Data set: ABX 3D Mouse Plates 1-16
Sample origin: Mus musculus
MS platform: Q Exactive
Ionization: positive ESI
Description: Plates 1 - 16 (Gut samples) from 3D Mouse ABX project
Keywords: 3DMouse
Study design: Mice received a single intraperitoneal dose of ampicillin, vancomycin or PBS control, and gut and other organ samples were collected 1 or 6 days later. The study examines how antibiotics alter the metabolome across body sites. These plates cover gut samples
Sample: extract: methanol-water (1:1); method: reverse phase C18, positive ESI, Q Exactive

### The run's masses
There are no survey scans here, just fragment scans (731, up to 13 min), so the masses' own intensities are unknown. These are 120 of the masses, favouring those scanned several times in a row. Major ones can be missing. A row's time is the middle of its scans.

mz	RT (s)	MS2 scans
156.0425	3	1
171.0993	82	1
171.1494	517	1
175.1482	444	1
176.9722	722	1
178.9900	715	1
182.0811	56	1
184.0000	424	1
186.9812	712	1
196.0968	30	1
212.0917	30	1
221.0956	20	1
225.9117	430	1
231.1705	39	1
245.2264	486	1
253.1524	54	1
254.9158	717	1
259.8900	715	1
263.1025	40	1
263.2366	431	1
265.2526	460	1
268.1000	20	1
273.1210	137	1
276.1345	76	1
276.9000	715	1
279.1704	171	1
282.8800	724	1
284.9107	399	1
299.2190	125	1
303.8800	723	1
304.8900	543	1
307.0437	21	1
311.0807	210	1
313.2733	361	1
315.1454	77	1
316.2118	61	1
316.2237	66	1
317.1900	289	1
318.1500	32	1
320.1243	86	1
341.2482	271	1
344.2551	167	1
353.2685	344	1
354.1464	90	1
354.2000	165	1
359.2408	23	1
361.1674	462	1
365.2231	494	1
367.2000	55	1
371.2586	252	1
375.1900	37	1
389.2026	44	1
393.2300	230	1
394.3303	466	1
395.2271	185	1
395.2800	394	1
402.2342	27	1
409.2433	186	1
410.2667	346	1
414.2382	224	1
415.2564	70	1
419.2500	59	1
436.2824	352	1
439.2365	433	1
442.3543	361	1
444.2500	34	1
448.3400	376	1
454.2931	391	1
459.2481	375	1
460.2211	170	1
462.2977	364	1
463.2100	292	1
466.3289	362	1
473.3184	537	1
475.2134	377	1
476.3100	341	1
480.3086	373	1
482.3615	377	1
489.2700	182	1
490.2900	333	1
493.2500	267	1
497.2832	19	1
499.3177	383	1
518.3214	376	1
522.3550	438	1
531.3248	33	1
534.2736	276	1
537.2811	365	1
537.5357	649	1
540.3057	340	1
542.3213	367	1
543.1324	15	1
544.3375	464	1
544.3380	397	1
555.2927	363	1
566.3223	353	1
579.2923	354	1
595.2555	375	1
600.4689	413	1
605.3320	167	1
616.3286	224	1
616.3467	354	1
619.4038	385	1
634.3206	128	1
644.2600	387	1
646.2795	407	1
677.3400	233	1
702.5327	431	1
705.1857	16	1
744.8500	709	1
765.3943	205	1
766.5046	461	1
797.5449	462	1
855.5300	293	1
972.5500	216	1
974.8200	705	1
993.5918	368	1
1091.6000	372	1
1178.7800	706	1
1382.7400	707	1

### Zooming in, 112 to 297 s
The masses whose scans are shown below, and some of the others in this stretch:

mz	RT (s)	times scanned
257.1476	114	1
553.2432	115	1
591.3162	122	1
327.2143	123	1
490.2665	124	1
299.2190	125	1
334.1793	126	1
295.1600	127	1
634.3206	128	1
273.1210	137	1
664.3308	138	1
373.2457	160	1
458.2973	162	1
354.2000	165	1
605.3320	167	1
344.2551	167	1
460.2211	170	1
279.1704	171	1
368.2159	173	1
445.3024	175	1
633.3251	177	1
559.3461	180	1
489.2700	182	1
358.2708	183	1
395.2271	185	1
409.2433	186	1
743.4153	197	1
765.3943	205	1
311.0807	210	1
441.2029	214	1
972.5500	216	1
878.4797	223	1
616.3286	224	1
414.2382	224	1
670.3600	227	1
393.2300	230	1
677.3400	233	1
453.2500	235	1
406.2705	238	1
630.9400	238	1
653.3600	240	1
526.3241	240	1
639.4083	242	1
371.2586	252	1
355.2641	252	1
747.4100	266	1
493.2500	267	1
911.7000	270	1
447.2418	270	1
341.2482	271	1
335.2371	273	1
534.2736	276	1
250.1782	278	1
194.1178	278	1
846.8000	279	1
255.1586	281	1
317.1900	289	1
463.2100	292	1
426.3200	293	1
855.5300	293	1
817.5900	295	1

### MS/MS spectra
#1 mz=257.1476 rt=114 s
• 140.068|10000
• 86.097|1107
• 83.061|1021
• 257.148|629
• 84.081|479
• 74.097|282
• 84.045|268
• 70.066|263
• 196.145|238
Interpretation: Fragments with one fitting formula: 86.097 C5H12N+.

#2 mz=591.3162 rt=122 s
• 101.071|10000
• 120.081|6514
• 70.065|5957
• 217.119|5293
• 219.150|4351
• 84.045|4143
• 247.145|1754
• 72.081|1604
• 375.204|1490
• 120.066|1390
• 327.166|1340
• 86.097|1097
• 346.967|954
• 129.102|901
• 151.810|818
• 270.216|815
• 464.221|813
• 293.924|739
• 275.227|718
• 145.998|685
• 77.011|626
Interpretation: Fragments with one fitting formula: 129.102 C6H13N2O+, 120.081 C8H10N+, 120.066 C4H10NO3+, 101.071 C4H9N2O+, 86.097 C5H12N+, 84.045 C4H6NO+, 72.081 C4H10N+, 70.065 C4H8N+. Often a marker: 120.081 (phenylalanine immonium), 84.045 (glutamate or glutamine fragment), 70.065 (proline immonium); isomers are possible.

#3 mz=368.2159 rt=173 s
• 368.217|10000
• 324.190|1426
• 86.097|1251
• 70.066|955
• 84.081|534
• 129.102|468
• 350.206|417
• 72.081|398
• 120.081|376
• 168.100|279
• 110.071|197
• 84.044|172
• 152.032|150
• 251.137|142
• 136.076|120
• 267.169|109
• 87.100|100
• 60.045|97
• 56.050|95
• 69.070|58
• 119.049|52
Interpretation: Likely formula C16H31N3O5 ([M+Na]+, ion C16H31N3NaO5+). (p = 0.92).
Annotated peaks:
m/z 56.050 C3H6N+
m/z 60.045 C2H6NO+
m/z 69.070 C5H9+
m/z 70.066 C4H8N+
m/z 72.081 C4H10N+
m/z 84.044 C4H6NO+
m/z 84.081 C5H10N+
m/z 86.097 C5H12N+
m/z 110.071 C5H8N3+
m/z 120.081 C8H10N+
m/z 129.102 C6H13N2O+
m/z 136.076 C8H10NO+
m/z 152.032 C5H7NNaO3+
m/z 168.100 C7H15NNaO2+
m/z 251.137 C11H20N2NaO3+ (C5H11NO2 lost)
m/z 267.169 C12H24N2NaO3+ (C4H7NO2 lost)
m/z 324.190 C14H27N3NaO4+ (C2H4O lost)
m/z 350.206 C16H29N3NaO4+ (H2O lost)
m/z 368.217 precursor

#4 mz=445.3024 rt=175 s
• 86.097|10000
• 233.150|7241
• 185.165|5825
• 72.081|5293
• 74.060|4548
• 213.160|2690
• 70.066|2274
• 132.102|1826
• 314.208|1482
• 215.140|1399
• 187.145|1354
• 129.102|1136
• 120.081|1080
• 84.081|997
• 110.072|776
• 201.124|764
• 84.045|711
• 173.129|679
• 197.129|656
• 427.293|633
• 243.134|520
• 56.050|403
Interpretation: Likely formula C21H40N4O6 ([M+H]+, ion C21H41N4O6+). (p = 0.99).
Annotated peaks:
m/z 56.050 C3H6N+
m/z 70.066 C4H8N+
m/z 72.081 C4H10N+
m/z 74.060 C3H8NO+
m/z 84.045 C4H6NO+
m/z 84.081 C5H10N+
m/z 86.097 C5H12N+
m/z 110.072 C5H8N3+
m/z 120.081 C8H10N+
m/z 129.102 C6H13N2O+
m/z 132.102 C6H14NO2+
m/z 173.129 C8H17N2O2+
m/z 185.165 C10H21N2O+
m/z 187.145 C9H19N2O2+
m/z 197.129 C10H17N2O2+
m/z 201.124 C9H17N2O3+
m/z 213.160 C11H21N2O2+
m/z 215.140 C10H19N2O3+
m/z 233.150 C10H21N2O4+
m/z 243.134 C11H19N2O4+
m/z 314.208 C15H28N3O4+ (C6H13NO2 lost)
m/z 427.293 C21H39N4O5+ (H2O lost)

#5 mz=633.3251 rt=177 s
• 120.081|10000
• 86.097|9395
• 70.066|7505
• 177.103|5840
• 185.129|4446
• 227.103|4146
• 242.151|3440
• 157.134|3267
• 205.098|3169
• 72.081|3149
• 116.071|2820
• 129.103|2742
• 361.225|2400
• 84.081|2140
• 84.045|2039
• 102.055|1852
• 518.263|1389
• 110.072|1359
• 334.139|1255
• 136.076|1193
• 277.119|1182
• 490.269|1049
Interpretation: Likely formula C30H44N6O9 ([M+H]+, ion C30H45N6O9+). (p = 0.96). Likely class: Polypeptides.
Annotated peaks:
m/z 70.066 C4H8N+
m/z 72.081 C4H10N+
m/z 84.045 C4H6NO+
m/z 84.081 C5H10N+
m/z 86.097 C5H12N+
m/z 102.055 C4H8NO2+
m/z 110.072 C5H8N3+
m/z 116.071 C5H10NO2+
m/z 120.081 C8H10N+
m/z 129.103 C6H13N2O+
m/z 136.076 C8H10NO+
m/z 157.134 C8H17N2O+
m/z 177.103 C10H13N2O+
m/z 185.129 C9H17N2O2+
m/z 205.098 C11H13N2O2+
m/z 242.151 C11H20N3O3+
m/z 334.139 C16H20N3O5+
m/z 361.225 C19H29N4O3+
Structure candidates for C30H44N6O9 [M+H]+, most likely first:
CC(C)CC(N)C(=O)NC(C)C(=O)NCC(=O)NC(Cc1ccccc1)C(=O)NC(CCC(=O)O)C(=O)N1CCCC1C(=O)O (in silico), p=11%
none of these, p=89%

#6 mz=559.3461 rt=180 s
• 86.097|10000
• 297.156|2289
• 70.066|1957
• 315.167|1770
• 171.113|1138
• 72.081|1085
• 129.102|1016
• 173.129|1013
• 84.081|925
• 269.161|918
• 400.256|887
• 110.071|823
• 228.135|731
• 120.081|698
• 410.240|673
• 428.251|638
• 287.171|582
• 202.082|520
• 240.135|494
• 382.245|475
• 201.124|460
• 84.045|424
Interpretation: Likely formula C25H46N6O8 ([M+H]+, ion C25H47N6O8+). (p = 0.98). Likely class: Carboxylic acids and derivatives.
Annotated peaks:
m/z 70.066 C4H8N+
m/z 72.081 C4H10N+
m/z 84.045 C4H6NO+
m/z 84.081 C5H10N+
m/z 86.097 C5H12N+
m/z 110.071 C5H8N3+
m/z 120.081 C8H10N+
m/z 129.102 C6H13N2O+
m/z 171.113 C8H15N2O2+
m/z 173.129 C8H17N2O2+
m/z 201.124 C9H17N2O3+
m/z 202.082 C7H12N3O4+
m/z 228.135 C10H18N3O3+
m/z 240.135 C11H18N3O3+
m/z 287.171 C12H23N4O4+
m/z 315.167 C13H23N4O5+
m/z 400.256 C18H34N5O5+ (C7H13NO3 lost)
m/z 410.240 C19H32N5O5+ (C6H15NO3 lost)
m/z 428.251 C19H34N5O6+ (C6H13NO2 lost)

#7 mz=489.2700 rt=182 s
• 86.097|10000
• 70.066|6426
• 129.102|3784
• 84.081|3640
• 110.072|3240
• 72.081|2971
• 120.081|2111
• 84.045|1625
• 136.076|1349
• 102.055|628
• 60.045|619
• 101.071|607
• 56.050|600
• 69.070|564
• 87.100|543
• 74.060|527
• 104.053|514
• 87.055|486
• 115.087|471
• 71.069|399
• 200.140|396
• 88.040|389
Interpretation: Ion formula C25H37N4O6+; adduct and structure open. Another ion of the same compound would help confirm this. (p = 0.91).
Annotated peaks:
m/z 56.050 C3H6N+
m/z 60.045 C2H6NO+
m/z 69.070 C5H9+
m/z 70.066 C4H8N+
m/z 72.081 C4H10N+
m/z 74.060 C3H8NO+
m/z 84.045 C4H6NO+
m/z 84.081 C5H10N+
m/z 86.097 C5H12N+
m/z 87.055 C3H7N2O+
m/z 101.071 C4H9N2O+
m/z 102.055 C4H8NO2+
m/z 110.072 C5H8N3+
m/z 115.087 C5H11N2O+
m/z 120.081 C8H10N+
m/z 129.102 C6H13N2O+
m/z 136.076 C8H10NO+

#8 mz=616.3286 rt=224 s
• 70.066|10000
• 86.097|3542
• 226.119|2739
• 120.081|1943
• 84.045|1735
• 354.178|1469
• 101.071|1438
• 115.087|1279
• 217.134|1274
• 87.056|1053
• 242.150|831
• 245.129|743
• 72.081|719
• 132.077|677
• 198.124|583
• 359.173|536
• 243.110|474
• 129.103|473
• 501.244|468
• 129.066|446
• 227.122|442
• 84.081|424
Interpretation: Fragments with one fitting formula: 120.081 C8H10N+, 115.087 C5H11N2O+, 101.071 C4H9N2O+, 87.056 C3H7N2O+, 86.097 C5H12N+, 84.045 C4H6NO+, 72.081 C4H10N+, 70.066 C4H8N+. Often a marker: 120.081 (phenylalanine immonium), 86.097 (leucine or isoleucine immonium), 84.045 (glutamate or glutamine fragment); isomers are possible.

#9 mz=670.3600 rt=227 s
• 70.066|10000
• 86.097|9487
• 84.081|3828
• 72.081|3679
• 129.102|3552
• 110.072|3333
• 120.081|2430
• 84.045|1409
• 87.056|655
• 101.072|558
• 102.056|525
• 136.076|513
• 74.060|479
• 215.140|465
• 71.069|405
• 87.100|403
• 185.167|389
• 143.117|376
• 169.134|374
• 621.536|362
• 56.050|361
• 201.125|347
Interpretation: Fragments with one fitting formula: 136.076 C8H10NO+, 129.102 C6H13N2O+, 120.081 C8H10N+, 110.072 C5H8N3+, 102.056 C4H8NO2+, 101.072 C4H9N2O+, 87.056 C3H7N2O+, 86.097 C5H12N+, 84.081 C5H10N+, 84.045 C4H6NO+, 72.081 C4H10N+, 70.066 C4H8N+. Often a marker: 120.081 (phenylalanine immonium), 110.072 (histidine immonium), 86.097 (leucine or isoleucine immonium); isomers are possible.

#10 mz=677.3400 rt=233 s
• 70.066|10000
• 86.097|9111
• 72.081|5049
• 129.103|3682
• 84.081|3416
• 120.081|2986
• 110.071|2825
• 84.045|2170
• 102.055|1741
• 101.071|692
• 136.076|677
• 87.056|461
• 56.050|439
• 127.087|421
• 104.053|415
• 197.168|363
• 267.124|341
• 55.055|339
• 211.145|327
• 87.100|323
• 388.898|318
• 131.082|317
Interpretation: Fragments with one fitting formula: 136.076 C8H10NO+, 129.103 C6H13N2O+, 120.081 C8H10N+, 110.071 C5H8N3+, 102.055 C4H8NO2+, 101.071 C4H9N2O+, 86.097 C5H12N+, 84.081 C5H10N+, 84.045 C4H6NO+, 72.081 C4H10N+, 70.066 C4H8N+. Often a marker: 120.081 (phenylalanine immonium), 110.071 (histidine immonium), 86.097 (leucine or isoleucine immonium); isomers are possible.

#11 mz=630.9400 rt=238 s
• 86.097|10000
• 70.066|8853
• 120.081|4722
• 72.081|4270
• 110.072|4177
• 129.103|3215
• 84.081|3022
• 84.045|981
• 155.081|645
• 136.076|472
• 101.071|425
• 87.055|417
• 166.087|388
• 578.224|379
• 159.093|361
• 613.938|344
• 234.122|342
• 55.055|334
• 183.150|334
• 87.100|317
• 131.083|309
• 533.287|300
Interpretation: Fragments with one fitting formula: 155.081 C7H11N2O2+, 129.103 C6H13N2O+, 120.081 C8H10N+, 110.072 C5H8N3+, 86.097 C5H12N+, 84.081 C5H10N+, 84.045 C4H6NO+, 72.081 C4H10N+, 70.066 C4H8N+. Often a marker: 120.081 (phenylalanine immonium), 110.072 (histidine immonium), 86.097 (leucine or isoleucine immonium); isomers are possible.

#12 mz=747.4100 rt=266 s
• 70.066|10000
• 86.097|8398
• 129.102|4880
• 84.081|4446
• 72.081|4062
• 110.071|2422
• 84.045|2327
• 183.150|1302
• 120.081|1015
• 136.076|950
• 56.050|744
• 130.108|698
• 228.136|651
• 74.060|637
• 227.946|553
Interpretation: Fragments with one fitting formula: 136.076 C8H10NO+, 120.081 C8H10N+, 110.071 C5H8N3+, 86.097 C5H12N+, 84.081 C5H10N+, 84.045 C4H6NO+, 74.060 C3H8NO+, 72.081 C4H10N+, 70.066 C4H8N+, 56.050 C3H6N+. Often a marker: 110.071 (histidine immonium), 86.097 (leucine or isoleucine immonium), 84.081 (lysine or pipecolate immonium); isomers are possible.

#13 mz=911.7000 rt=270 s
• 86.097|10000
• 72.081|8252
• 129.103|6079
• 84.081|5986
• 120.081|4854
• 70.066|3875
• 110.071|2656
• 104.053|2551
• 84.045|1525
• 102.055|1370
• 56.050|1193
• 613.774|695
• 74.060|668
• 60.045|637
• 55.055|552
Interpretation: Fragments with one fitting formula: 129.103 C6H13N2O+, 120.081 C8H10N+, 110.071 C5H8N3+, 102.055 C4H8NO2+, 86.097 C5H12N+, 84.081 C5H10N+, 84.045 C4H6NO+, 74.060 C3H8NO+, 72.081 C4H10N+, 70.066 C4H8N+, 60.045 C2H6NO+, 56.050 C3H6N+, 55.055 C4H7+. Often a marker: 120.081 (phenylalanine immonium), 110.071 (histidine immonium), 86.097 (leucine or isoleucine immonium); isomers are possible.

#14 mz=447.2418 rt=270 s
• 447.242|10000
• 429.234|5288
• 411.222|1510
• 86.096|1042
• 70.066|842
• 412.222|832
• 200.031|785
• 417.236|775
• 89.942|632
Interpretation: Precursor loses 2 H2O to 411.222. Fragments with one fitting formula: 86.096 C5H12N+, 70.066 C4H8N+. Often a marker: 86.096 (leucine or isoleucine immonium), 70.066 (proline immonium); isomers are possible.

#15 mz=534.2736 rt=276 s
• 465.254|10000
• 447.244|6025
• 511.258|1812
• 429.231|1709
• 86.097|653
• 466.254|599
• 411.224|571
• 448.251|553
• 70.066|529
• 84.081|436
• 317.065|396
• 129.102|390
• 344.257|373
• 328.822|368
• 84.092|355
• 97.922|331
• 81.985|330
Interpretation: Fragments with one fitting formula: 86.097 C5H12N+, 70.066 C4H8N+.

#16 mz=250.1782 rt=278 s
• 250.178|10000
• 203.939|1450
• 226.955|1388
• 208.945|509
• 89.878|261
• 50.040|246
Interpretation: Reads as inorganic or metal-containing ion. A better scan would help confirm this. (p = 0.78)

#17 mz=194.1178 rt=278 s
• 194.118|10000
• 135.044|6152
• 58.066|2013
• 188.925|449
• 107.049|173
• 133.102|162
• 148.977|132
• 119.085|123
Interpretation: Tentatively (4-carboxyphenyl)methyl-trimethylazanium, C[N+](C)(C)Cc1ccc(C(=O)O)cc1 (C11H16NO2, [M]+). (p = 0.57).
Annotated peaks:
m/z 58.066 C3H8N+ (C8H8O2 lost)
m/z 135.044 C8H7O2+ (C3H9N lost)
m/z 194.118 precursor
Structure candidates for C11H16NO2 [M]+, most likely first:
(4-carboxyphenyl)methyl-trimethylazanium, C[N+](C)(C)Cc1ccc(C(=O)O)cc1, p=57%
(3-carboxyphenyl)methyl-trimethylazanium, C[N+](C)(C)Cc1cccc(C(=O)O)c1, p=6%
none of these, p=37%

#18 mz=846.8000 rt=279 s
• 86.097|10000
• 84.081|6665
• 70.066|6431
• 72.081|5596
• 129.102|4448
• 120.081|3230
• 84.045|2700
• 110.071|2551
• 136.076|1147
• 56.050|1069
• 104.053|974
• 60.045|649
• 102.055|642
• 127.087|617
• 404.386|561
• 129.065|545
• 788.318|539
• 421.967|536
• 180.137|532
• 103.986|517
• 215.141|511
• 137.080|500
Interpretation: Fragments with one fitting formula: 136.076 C8H10NO+, 129.102 C6H13N2O+, 127.087 C6H11N2O+, 120.081 C8H10N+, 110.071 C5H8N3+, 102.055 C4H8NO2+, 86.097 C5H12N+, 84.081 C5H10N+, 84.045 C4H6NO+, 72.081 C4H10N+, 70.066 C4H8N+, 60.045 C2H6NO+, 56.050 C3H6N+. Often a marker: 120.081 (phenylalanine immonium), 110.071 (histidine immonium), 86.097 (leucine or isoleucine immonium); isomers are possible.

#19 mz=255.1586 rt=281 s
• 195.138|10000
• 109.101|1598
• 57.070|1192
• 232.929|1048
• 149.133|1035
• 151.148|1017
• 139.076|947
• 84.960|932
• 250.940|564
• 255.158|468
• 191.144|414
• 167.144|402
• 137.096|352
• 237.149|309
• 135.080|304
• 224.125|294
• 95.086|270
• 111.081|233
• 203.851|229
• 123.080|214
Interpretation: Likely formula C14H22O4 ([M+H]+, ion C14H23O4+). (p = 0.89).
Annotated peaks:
m/z 57.070 C4H9+ (C10H14O4 lost)
m/z 109.101 C8H13+ (C6H10O4 lost)
m/z 139.076 C8H11O2+ (C6H12O2 lost)
m/z 149.133 C11H17+ (C3H6O4 lost)
m/z 151.148 C11H19+ (C3H4O4 lost)
m/z 167.144 C11H19O+ (C3H4O3 lost)
m/z 191.144 C13H19O+ (CH2O2 + H2O lost)
m/z 195.138 C12H19O2+ (C2H4O2 lost)
m/z 255.158 precursor

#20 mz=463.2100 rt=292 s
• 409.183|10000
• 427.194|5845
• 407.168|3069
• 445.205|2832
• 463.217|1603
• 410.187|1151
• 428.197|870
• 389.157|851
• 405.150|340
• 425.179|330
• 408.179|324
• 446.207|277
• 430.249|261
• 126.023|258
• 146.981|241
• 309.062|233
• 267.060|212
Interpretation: Best ion formula, uncertain: C23H36KO7+. Another ion of the same compound would help confirm this.

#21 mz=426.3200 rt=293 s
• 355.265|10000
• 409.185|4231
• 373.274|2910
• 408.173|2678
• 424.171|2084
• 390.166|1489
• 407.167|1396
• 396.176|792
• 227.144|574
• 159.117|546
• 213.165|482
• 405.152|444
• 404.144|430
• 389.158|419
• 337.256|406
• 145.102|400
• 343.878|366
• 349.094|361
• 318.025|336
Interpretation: Tentatively Muricholic acid, CC(CCC(=O)O)C1CCC2C3C(O)C(O)C4CC(O)CCC4(C)C3CCC12C (C24H40O5, [M+NH4]+). (p = 0.66). Likely class: Steroids and steroid derivatives. A better scan would help confirm this.
Annotated peaks:
m/z 159.117 C12H15+
m/z 213.165 C16H21+
m/z 355.265 C24H35O2+
m/z 373.274 C24H37O3+ (2 H2O + NH3 lost)
Structure candidates for C24H40O5 [M+NH4]+, most likely first:
Muricholic acid, CC(CCC(=O)O)C1CCC2C3C(O)C(O)C4CC(O)CCC4(C)C3CCC12C, p=66%
CC(CCC(=O)O)C1CCC2C3C(O)CC4CC(O)CCC4(C)C3C(O)CC12C, p=4%
none of these, p=30%

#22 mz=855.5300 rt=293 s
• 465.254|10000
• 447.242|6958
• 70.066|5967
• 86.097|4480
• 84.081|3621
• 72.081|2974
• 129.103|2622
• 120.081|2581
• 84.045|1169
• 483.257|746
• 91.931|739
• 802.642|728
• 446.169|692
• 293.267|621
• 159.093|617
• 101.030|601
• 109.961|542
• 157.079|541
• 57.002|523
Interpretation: Fragments with one fitting formula: 129.103 C6H13N2O+, 120.081 C8H10N+, 86.097 C5H12N+, 84.081 C5H10N+, 84.045 C4H6NO+, 72.081 C4H10N+, 70.066 C4H8N+. Often a marker: 120.081 (phenylalanine immonium), 86.097 (leucine or isoleucine immonium), 84.081 (lysine or pipecolate immonium); isomers are possible.

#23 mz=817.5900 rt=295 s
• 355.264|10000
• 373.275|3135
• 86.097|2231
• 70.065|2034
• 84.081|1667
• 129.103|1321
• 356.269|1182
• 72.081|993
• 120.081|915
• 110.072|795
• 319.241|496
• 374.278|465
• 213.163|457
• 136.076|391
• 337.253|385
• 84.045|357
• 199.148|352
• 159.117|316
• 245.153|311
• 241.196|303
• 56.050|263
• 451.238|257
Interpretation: Fragments with one fitting formula: 129.103 C6H13N2O+, 120.081 C8H10N+, 110.072 C5H8N3+, 86.097 C5H12N+, 84.081 C5H10N+, 72.081 C4H10N+, 70.065 C4H8N+. Often a marker: 86.097 (leucine or isoleucine immonium), 84.081 (lysine or pipecolate immonium), 70.065 (proline immonium); isomers are possible.

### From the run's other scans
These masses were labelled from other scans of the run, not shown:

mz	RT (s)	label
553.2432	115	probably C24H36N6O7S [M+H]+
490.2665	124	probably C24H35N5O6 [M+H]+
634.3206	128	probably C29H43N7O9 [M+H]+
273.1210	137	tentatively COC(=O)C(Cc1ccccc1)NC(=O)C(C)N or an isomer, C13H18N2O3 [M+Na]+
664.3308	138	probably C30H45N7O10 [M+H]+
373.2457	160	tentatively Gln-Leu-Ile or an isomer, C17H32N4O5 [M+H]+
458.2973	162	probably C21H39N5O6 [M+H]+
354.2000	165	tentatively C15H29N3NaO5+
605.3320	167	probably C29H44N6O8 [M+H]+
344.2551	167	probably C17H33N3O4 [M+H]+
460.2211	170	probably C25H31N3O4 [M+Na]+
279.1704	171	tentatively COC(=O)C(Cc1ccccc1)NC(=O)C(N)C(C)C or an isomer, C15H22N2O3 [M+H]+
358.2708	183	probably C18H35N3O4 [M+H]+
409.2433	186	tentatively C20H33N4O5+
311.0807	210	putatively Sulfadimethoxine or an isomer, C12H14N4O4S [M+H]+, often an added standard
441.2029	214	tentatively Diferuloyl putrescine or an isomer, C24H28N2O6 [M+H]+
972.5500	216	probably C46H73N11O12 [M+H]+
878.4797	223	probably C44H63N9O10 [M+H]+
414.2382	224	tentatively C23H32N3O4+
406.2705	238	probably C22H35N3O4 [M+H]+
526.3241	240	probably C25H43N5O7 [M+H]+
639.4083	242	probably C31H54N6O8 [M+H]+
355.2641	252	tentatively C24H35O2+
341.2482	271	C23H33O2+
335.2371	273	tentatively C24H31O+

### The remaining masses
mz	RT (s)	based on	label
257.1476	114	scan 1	not assigned
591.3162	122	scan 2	not assigned
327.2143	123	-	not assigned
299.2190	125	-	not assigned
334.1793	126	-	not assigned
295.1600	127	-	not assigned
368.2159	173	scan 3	probably C16H31N3O5 [M+Na]+
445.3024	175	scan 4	probably C21H40N4O6 [M+H]+
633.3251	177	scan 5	probably C30H44N6O9 [M+H]+
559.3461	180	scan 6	probably C25H46N6O8 [M+H]+
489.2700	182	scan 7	probably C25H37N4O6+
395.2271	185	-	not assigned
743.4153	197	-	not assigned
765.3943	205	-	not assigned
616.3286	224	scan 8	not assigned
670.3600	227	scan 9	not assigned
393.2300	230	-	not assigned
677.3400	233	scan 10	not assigned
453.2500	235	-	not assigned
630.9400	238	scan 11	not assigned
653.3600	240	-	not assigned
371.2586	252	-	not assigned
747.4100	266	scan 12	not assigned
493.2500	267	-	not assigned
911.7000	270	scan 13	not assigned
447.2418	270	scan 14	not assigned
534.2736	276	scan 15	not assigned
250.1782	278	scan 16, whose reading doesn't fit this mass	not assigned
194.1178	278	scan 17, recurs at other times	tentatively (4-carboxyphenyl)methyl-trimethylazanium, C11H16NO2 [M]+, usually a lab contaminant (perhaps background, or a peak's tail)
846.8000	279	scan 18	not assigned
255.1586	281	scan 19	probably C14H22O4 [M+H]+
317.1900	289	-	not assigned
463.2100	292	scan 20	tentatively C23H36KO7+
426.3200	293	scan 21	tentatively Muricholic acid, C24H40O5 [M+NH4]+
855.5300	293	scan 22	not assigned
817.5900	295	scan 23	not assigned